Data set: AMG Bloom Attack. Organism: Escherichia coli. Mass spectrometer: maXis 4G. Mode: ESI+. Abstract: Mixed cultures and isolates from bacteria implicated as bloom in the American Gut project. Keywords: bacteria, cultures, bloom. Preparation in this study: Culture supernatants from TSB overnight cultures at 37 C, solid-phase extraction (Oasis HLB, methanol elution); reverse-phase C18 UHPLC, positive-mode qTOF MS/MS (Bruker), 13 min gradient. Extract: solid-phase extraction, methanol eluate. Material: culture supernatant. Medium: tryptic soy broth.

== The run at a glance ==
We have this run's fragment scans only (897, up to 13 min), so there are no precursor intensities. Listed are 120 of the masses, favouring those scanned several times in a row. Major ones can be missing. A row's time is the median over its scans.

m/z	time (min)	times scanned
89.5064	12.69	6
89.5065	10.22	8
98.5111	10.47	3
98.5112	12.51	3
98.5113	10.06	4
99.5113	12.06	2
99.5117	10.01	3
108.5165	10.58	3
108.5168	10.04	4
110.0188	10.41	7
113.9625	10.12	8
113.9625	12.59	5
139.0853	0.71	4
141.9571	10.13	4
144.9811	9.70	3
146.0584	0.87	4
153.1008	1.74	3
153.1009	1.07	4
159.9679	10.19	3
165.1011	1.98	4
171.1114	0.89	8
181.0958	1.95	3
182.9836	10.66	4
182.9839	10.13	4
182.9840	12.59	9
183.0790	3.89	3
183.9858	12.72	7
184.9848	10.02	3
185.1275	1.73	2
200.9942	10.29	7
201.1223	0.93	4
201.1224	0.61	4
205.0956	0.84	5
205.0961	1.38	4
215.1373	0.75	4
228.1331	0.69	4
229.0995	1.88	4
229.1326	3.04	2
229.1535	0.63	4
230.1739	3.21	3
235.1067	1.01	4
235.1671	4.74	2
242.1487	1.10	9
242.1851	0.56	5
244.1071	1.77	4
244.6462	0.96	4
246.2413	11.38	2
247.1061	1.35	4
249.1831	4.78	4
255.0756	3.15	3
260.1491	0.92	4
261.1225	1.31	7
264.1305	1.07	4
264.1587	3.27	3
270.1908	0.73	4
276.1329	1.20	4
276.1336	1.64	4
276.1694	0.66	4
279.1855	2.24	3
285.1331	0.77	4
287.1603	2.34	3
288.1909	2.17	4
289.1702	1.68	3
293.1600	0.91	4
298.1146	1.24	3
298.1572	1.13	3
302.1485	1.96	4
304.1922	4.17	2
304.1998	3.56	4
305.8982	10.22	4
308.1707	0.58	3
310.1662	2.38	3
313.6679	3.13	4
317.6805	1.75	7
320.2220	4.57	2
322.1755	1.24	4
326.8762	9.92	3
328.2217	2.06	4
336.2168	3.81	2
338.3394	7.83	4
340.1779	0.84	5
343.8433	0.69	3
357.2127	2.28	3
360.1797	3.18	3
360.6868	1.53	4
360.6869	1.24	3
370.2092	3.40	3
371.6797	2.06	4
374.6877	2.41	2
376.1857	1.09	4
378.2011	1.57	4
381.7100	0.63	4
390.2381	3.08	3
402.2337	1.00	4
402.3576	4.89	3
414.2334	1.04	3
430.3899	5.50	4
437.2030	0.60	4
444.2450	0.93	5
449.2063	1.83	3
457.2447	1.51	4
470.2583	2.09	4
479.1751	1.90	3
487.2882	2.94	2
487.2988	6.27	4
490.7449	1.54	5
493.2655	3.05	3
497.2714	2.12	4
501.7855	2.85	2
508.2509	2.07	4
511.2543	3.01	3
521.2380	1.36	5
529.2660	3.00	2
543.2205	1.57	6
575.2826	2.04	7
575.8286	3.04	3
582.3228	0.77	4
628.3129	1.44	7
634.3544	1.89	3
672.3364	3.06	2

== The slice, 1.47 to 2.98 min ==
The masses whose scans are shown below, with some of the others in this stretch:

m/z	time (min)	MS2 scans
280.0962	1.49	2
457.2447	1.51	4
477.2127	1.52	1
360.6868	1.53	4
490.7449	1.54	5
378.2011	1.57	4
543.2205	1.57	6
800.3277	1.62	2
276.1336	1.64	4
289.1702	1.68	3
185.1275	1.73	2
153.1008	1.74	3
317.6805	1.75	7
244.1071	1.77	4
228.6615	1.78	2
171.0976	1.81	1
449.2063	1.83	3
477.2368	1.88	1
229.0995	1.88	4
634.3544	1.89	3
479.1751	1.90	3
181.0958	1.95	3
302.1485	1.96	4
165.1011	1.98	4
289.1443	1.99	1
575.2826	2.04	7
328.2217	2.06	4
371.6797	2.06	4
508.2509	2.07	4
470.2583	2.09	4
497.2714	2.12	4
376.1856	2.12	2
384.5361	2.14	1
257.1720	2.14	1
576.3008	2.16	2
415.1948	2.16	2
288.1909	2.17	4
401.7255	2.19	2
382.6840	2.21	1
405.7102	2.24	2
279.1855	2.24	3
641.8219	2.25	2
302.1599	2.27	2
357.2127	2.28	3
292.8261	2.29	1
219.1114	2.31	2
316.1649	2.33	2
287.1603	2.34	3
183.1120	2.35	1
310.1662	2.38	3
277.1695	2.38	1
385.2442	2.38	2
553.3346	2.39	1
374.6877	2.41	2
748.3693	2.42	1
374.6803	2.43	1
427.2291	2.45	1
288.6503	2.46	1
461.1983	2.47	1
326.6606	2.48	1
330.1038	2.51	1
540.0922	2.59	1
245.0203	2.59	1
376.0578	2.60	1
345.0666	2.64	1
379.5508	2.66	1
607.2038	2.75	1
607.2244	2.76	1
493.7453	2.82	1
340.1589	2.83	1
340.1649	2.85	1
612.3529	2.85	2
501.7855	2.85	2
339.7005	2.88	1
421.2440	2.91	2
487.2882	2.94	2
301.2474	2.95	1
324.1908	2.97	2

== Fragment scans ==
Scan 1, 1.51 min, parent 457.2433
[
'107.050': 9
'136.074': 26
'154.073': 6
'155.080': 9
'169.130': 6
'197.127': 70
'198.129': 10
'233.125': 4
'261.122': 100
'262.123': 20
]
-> Tentatively Mabetailiamide, CC(C)C1NC(=O)C2CCCN2C(=O)C(Cc2ccc(O)cc2)NC(=O)C2CCCN2C1=O or a related isomer (C24H32N4O5, [M+H]+). Confidence 0.58. Likely class: Carboxylic acids and derivatives.
Peaks: 107.050: C7H7O+ | 155.080: C7H11N2O2+ | 197.127: C10H17N2O2+ | 261.122: C14H17N2O3+

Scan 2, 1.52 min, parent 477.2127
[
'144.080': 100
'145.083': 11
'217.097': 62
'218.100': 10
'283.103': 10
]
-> Ion formula probably C26H29N4O5+. Confidence 0.67.
Peaks: 144.080: C10H10N+ | 217.097: C12H13N2O2+ | 283.103: C11H15N4O5+

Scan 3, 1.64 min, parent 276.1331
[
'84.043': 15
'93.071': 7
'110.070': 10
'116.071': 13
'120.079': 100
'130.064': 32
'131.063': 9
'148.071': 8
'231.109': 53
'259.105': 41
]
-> [M+H]+ of C14H17N3O3; probably Cyclo(S-Phe-S-Gln), NC(=O)CCC1NC(=O)C(Cc2ccccc2)NC1=O or a near isomer. Confidence 0.71. Likely class: Carboxylic acids and derivatives.
Peaks: 84.043: C4H6NO+ | 93.071: C7H9+ | 110.070: C5H8N3+ | 116.071: C5H10NO2+ | 120.079: C8H10N+ | 130.064: C9H8N+ | 148.071: C4H10N3O3+ | 259.105: C14H15N2O3+

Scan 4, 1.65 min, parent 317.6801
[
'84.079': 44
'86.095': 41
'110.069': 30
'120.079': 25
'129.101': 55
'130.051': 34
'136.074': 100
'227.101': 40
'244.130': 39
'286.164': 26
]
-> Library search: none. Formula: undetermined. Fragments with one fitting formula: 86.095 C5H12N+, 84.079 C5H10N+. Often a marker: 86.095 (leucine or isoleucine immonium), 84.079 (lysine or pipecolate immonium); isomers are possible.

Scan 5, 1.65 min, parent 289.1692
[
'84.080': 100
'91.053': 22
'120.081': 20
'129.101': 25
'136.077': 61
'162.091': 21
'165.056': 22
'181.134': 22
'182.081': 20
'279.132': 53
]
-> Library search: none. Formula: undetermined. Fragments with one fitting formula: 84.080 C5H10N+. Often a marker: 84.080 (lysine or pipecolate immonium); isomers are possible.

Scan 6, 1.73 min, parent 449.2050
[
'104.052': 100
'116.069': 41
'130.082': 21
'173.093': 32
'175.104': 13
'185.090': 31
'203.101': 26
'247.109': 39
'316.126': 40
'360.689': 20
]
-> Ion C18H33N4O7S+, likely [M+H]+ of C18H32N4O7S; structure open. Confidence 0.78.
Peaks: 104.052: C4H10NS+ | 173.093: C7H13N2O3+ | 203.101: C8H15N2O4+ | 247.109: C10H19N2O3S+
Chance of each structure for C18H32N4O7S [M+H]+: 0.37 CSCCC(NC(=O)C(NC(=O)C(N)C(C)O)C(C)O)C(=O)N1CCCC1C(=O)O | 0.63 none of these

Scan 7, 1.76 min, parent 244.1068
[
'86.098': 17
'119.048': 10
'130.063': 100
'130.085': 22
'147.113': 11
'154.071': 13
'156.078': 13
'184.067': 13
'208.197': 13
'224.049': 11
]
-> Ion formula probably C13H14N3O2+. A better scan would help confirm this. Confidence 0.67.
Peaks: 130.063: C9H8N+ | 156.078: C6H10N3O2+

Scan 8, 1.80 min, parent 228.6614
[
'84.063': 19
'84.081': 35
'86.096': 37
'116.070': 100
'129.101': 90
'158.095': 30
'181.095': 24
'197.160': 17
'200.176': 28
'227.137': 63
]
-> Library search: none. Formula: undetermined.

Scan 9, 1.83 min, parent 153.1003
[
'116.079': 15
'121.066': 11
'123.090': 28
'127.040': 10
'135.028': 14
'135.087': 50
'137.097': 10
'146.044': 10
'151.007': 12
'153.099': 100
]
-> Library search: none. Formula candidates: C6H14N2NaO+ 0.14. Precursor loses CH2O to 123.090.

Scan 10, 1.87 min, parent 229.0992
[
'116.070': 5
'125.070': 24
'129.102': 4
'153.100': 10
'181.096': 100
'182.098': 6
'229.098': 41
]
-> Tentatively cyclo(methionylpropyl), CSCCC1NC(=O)C2CCCN2C1=O or a related isomer (C10H16N2O2S, [M+H]+). Confidence 0.59.
Peaks: 116.070: C5H10NO2+ | 125.070: C6H9N2O+ | 129.102: C6H13N2O+ | 153.100: C8H13N2O+ | 181.096: C9H13N2O2+ | 229.098: C10H17N2O2S+ (precursor)

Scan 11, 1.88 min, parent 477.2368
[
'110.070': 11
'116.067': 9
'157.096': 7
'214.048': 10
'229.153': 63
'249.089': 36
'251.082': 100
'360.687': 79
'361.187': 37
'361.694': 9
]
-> Ion C20H37N4O7S+, likely [M+H]+ of C20H36N4O7S; structure open. Confidence 0.86. Likely class: Polypeptides. A better scan would help confirm this.
Peaks: 110.070: C5H8N3+ | 157.096: C7H13N2O2+ | 229.153: C11H21N2O3+
Chance of each structure for C20H36N4O7S [M+H]+: 0.07 CCC(C)C(NC(=O)C1CCCN1C(=O)C(CCS(C)=O)NC(=O)C(N)C(C)O)C(=O)O (in silico) | 0.03 CC(C)CC(NC(=O)C1CCCN1C(=O)C(CCS(C)=O)NC(=O)C(N)C(C)O)C(=O)O (in silico) | 0.90 none of these

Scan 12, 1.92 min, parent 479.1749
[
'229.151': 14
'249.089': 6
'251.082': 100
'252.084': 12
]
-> Comes out with scan 10, and together they fit one molecule, C10H16N2O2S, as [M+H]+ there and [2M+Na]+ here. Tentatively cyclo(methionylpropyl), CSCCC1NC(=O)C2CCCN2C1=O or a related isomer (C10H16N2O2S, [2M+Na]+). Another ion of the same compound would help confirm this. Confidence 0.55.
Peaks: 229.151: C9H22N2NaO3+

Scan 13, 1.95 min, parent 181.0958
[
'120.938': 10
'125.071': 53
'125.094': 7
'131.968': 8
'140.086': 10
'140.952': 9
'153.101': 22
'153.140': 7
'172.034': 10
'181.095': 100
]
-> The ion is C9H13N2O2+. A better scan would help confirm this.

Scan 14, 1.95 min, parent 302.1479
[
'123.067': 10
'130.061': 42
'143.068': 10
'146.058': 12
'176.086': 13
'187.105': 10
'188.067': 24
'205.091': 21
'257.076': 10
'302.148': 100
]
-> Ion formula probably C16H20N3O3+. A better scan would help confirm this.

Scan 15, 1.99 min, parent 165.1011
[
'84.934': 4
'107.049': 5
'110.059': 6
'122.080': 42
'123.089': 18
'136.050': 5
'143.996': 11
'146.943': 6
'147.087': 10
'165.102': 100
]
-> The ion is C9H13N2O+. A better scan would help confirm this.

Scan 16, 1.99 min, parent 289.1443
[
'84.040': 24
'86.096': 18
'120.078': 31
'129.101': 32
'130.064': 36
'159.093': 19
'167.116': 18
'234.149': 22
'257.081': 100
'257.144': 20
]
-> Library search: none. Formula: undetermined. Fragments with one fitting formula: 86.096 C5H12N+. Often a marker: 86.096 (leucine or isoleucine immonium); isomers are possible.

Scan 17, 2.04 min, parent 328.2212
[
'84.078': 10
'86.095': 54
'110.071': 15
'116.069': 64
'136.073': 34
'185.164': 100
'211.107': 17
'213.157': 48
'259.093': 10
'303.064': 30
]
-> Ion C16H30N3O4+, likely [M+H]+ of C16H29N3O4; structure open. A better scan would help confirm this. Confidence 0.77.
Peaks: 86.095: C5H12N+ | 110.071: C5H8N3+ | 116.069: C5H10NO2+ | 185.164: C10H21N2O+ | 211.107: C10H15N2O3+
Chance of each structure for C16H29N3O4 [M+H]+: 0.12 Ile-Val-Pro, CCC(C)C(N)C(=O)NC(C(=O)N1CCCC1C(=O)O)C(C)C | 0.11 Leu-Val-Pro, CC(C)CC(N)C(=O)NC(C(=O)N1CCCC1C(=O)O)C(C)C | 0.08 Val-Ile-Pro, CCC(C)C(NC(=O)C(N)C(C)C)C(=O)N1CCCC1C(=O)O | 0.08 Val-Leu-Pro, CC(C)CC(NC(=O)C(N)C(C)C)C(=O)N1CCCC1C(=O)O | 0.61 none of these

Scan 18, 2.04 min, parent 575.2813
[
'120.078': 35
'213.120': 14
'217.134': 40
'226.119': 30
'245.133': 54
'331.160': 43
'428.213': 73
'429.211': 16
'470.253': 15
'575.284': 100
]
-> Tentatively NC(=O)CCC(NC(=O)C1CCCN1C(=O)C1CCCN1C(=O)C(N)Cc1ccccc1)C(=O)NC(CO)C(=O)O or a related isomer (C27H38N6O8, [M+H]+). Confidence 0.69. Likely class: Polypeptides.
Peaks: 213.120: C5H17N4O5+ | 217.134: C13H17N2O+ | 226.119: C10H16N3O3+

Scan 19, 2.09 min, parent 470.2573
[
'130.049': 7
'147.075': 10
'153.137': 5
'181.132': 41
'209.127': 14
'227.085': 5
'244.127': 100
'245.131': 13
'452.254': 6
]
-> Ion formula probably C21H36N5O7+. Another ion of the same compound would help confirm this. Confidence 0.57.
Peaks: 130.049: C5H8NO3+ | 147.075: C5H11N2O3+ | 153.137: C9H17N2+ | 209.127: C11H17N2O2+ | 244.127: C10H18N3O4+

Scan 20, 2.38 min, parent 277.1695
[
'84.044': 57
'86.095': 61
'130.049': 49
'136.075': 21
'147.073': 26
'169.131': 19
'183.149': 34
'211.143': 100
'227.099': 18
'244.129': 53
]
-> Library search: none. Formula: undetermined. Fragments with one fitting formula: 86.095 C5H12N+. Often a marker: 86.095 (leucine or isoleucine immonium); isomers are possible.

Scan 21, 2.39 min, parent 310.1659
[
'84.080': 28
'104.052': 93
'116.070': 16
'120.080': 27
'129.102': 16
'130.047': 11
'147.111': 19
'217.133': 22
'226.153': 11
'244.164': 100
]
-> Ion formula probably C16H24NO5+. May be an in-source fragment. Some main peaks are unassigned, so the spectrum may be mixed.

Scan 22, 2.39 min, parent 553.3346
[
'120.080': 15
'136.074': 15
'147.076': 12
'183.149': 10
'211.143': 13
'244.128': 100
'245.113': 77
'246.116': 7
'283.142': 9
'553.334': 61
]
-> Tentatively CC(C)CC(N)C(=O)N1CCCC1C(=O)NC(C(=O)N1CCCC1C(=O)NC(CCC(N)=O)C(=O)O)C(C)C or a related isomer (C26H44N6O7, [M+H]+). Confidence 0.58.
Peaks: 120.080: C8H10N+ | 136.074: C8H10NO+ | 147.076: C5H11N2O3+ | 183.149: C10H19N2O+ | 211.143: C11H19N2O2+ | 244.128: C10H18N3O4+ | 553.334: C26H45N6O7+ (precursor)

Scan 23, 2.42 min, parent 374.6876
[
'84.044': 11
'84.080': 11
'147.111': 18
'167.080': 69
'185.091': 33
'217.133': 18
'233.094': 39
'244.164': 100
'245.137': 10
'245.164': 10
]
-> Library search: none. Formula: undetermined. Fragments with one fitting formula: 147.111 C6H15N2O2+, 84.080 C5H10N+.

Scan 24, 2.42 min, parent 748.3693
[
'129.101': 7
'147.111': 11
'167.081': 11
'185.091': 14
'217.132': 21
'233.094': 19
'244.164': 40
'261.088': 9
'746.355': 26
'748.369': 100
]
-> [M+H]+ of C35H53N7O9S; probably CSCCC(NC(=O)C(N)CCC(=O)O)C(=O)N1CCCC1C(=O)NC(Cc1ccccc1)C(=O)N1CCCC1C(=O)NC(CCCCN)C(=O)O or a near isomer. Confidence 0.70. Likely class: Polypeptides.
Peaks: 129.101: C6H13N2O+ | 147.111: C6H15N2O2+ | 167.081: C8H11N2O2+ | 185.091: C8H13N2O3+ | 217.132: C13H17N2O+ | 244.164: C11H22N3O3+ | 748.369: C35H54N7O9S+ (precursor)

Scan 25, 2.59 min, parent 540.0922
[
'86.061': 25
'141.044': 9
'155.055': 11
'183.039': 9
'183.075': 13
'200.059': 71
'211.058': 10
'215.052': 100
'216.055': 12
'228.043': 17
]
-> Ion formula probably C22H26N3O7S3+. Confidence 0.69.
Peaks: 86.061: C4H8NO+ | 141.044: C9H5N2+ | 155.055: C4H11O6+ | 183.039: C7H7N2O4+ | 183.075: C8H11N2O3+ | 200.059: C5H14NO5S+
Chance of each structure for C22H25N3O7S3 [M+H]+: 0.21 CN(C)S(=O)(=O)c1cc(O)c2ccc3c(S(=O)(=O)N(C)C)cc(S(=O)(=O)N(C)C)c4ccc1c2c34 | 0.79 none of these

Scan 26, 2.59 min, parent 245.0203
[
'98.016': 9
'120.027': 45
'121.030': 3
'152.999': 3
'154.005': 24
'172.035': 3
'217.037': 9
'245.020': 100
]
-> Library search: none. Formula candidates: C8H9N2O5S+ 0.21.

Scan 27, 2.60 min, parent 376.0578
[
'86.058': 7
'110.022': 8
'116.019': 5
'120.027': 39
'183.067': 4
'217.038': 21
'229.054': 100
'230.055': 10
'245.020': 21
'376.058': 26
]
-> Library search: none. Formula: undetermined.

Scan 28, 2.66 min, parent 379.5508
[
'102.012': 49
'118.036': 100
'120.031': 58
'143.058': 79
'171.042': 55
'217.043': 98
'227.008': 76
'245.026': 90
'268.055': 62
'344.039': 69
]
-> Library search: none. Formula: undetermined.

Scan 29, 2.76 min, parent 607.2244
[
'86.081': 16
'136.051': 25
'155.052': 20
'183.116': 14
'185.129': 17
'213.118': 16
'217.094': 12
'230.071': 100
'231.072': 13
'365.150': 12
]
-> Ion formula probably C29H36N4NaO7S+. Another ion of the same compound would help confirm this. Confidence 0.51.
Peaks: 136.051: C6H6N3O+ | 155.052: C8H11OS+

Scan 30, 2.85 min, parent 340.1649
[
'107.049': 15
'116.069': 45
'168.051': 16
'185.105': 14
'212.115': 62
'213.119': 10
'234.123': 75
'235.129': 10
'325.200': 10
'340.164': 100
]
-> Ion C19H22N3O3+, likely [M+H]+ of C19H21N3O3; structure open. A better scan would help confirm this. Confidence 0.76.
Peaks: 107.049: C7H7O+ | 116.069: C5H10NO2+ | 185.105: C12H13N2+ | 234.123: C12H16N3O2+ | 340.164: C19H22N3O3+ (precursor)

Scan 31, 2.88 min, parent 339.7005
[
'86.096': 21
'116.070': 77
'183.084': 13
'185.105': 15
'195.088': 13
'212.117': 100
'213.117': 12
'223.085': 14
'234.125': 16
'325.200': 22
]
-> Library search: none. Formula: undetermined. Fragments with one fitting formula: 116.070 C5H10NO2+, 86.096 C5H12N+. Often a marker: 86.096 (leucine or isoleucine immonium); isomers are possible.

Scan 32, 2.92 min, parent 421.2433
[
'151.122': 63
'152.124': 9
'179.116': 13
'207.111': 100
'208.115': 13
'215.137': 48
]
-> Ion C21H33N4O5+, likely [M+H]+ of C21H32N4O5; structure open. Confidence 0.83. Likely class: Carboxylic acids and derivatives.
Peaks: 151.122: C9H15N2+ | 179.116: C10H15N2O+ | 207.111: C11H15N2O2+ | 215.137: C10H19N2O3+

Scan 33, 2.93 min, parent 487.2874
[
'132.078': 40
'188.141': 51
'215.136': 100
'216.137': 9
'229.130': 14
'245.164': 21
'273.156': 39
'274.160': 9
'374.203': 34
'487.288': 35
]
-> Ion C26H39N4O5+, likely [M+H]+ of C26H38N4O5; structure open. Confidence 0.76.
Peaks: 188.141: C13H18N+ | 215.136: C10H19N2O3+ | 229.130: C9H17N4O3+ | 245.164: C15H21N2O+ | 374.203: C20H28N3O4+ | 487.288: C26H39N4O5+ (precursor)

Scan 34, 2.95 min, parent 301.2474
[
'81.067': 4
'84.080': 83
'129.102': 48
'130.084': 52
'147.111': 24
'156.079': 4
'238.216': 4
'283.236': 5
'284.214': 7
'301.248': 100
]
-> Tentatively Lys-C10:0, CCCCCCCCCC(=O)NC(CCCCN)C(=O)O (C16H32N2O3, [M+H]+). Confidence 0.63. Likely class: Carboxylic acids and derivatives.
Peaks: 84.080: C5H10N+ | 129.102: C6H13N2O+ | 147.111: C6H15N2O2+ | 238.216: C15H28NO+ | 283.236: C16H31N2O2+ | 301.248: C16H33N2O3+ (precursor)
Chance of each structure for C16H32N2O3 [M+H]+: 0.63 Lys-C10:0, CCCCCCCCCC(=O)NC(CCCCN)C(=O)O | 0.37 none of these

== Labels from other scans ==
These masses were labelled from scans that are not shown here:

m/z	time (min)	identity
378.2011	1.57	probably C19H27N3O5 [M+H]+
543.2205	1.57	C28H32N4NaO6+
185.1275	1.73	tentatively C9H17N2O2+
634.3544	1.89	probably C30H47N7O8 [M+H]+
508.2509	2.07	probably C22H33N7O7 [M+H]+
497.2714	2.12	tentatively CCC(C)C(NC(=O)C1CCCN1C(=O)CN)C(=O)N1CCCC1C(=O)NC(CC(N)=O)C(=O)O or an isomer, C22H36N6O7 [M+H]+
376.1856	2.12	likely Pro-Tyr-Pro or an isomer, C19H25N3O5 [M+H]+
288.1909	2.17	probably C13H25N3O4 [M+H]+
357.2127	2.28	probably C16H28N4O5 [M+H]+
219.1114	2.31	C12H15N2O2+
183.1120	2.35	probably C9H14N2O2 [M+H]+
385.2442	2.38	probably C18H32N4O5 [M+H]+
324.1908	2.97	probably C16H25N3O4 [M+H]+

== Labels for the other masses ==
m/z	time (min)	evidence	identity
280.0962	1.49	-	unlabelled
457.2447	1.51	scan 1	tentatively Mabetailiamide or an isomer, C24H32N4O5 [M+H]+
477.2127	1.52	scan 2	tentatively C26H29N4O5+
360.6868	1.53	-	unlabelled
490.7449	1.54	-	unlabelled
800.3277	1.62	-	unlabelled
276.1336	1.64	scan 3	likely Cyclo(S-Phe-S-Gln) or an isomer, C14H17N3O3 [M+H]+
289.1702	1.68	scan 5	unlabelled
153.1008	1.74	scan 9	unlabelled
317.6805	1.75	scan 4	unlabelled
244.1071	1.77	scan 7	tentatively C13H14N3O2+
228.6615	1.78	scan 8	unlabelled
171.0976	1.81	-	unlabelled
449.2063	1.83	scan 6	probably C18H32N4O7S [M+H]+
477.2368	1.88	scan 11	probably C20H36N4O7S [M+H]+
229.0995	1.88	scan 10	tentatively cyclo(methionylpropyl) or an isomer, C10H16N2O2S [M+H]+
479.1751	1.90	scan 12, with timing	probably [2M+Na]+ of the molecule that gives 229.0995 (tentatively cyclo(methionylpropyl) or an isomer)
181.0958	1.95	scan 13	probably C9H13N2O2+
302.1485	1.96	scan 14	tentatively C16H20N3O3+
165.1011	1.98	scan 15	probably C9H13N2O+
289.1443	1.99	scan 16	unlabelled
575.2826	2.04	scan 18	tentatively NC(=O)CCC(NC(=O)C1CCCN1C(=O)C1CCCN1C(=O)C(N)Cc1ccccc1)C(=O)NC(CO)C(=O)O or an isomer, C27H38N6O8 [M+H]+
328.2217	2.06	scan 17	probably C16H29N3O4 [M+H]+
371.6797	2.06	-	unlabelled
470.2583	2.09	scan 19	tentatively C21H36N5O7+
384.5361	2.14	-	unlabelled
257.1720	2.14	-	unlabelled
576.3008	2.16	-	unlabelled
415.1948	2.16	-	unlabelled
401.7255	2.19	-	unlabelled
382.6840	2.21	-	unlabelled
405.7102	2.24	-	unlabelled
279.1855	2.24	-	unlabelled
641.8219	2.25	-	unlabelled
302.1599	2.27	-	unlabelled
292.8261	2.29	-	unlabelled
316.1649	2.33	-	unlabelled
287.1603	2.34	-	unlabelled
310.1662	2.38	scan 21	tentatively C16H24NO5+ (the spectrum may be mixed)
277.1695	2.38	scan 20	unlabelled
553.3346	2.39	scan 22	tentatively CC(C)CC(N)C(=O)N1CCCC1C(=O)NC(C(=O)N1CCCC1C(=O)NC(CCC(N)=O)C(=O)O)C(C)C or an isomer, C26H44N6O7 [M+H]+
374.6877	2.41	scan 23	unlabelled
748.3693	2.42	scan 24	likely CSCCC(NC(=O)C(N)CCC(=O)O)C(=O)N1CCCC1C(=O)NC(Cc1ccccc1)C(=O)N1CCCC1C(=O)NC(CCCCN)C(=O)O or an isomer, C35H53N7O9S [M+H]+
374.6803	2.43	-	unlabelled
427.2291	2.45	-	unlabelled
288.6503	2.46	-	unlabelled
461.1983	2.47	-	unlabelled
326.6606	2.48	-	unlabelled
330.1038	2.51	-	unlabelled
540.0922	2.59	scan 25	tentatively C22H26N3O7S3+
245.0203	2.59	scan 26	unlabelled
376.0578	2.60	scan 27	unlabelled
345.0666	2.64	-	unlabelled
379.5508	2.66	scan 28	unlabelled
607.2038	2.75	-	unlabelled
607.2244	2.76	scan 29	tentatively C29H36N4NaO7S+
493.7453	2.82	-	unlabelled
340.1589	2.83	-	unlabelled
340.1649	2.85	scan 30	probably C19H21N3O3 [M+H]+
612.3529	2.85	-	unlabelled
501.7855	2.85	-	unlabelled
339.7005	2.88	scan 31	unlabelled
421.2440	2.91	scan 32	probably C21H32N4O5 [M+H]+
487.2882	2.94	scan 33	probably C26H38N4O5 [M+H]+
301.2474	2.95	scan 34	tentatively Lys-C10:0, C16H32N2O3 [M+H]+

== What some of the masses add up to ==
- At 1.88 min, 2 masses probably come from one molecule, tentatively cyclo(methionylpropyl) or an isomer (C10H16N2O2S): 229.0995 [M+H]+ and 479.1751 [2M+Na]+.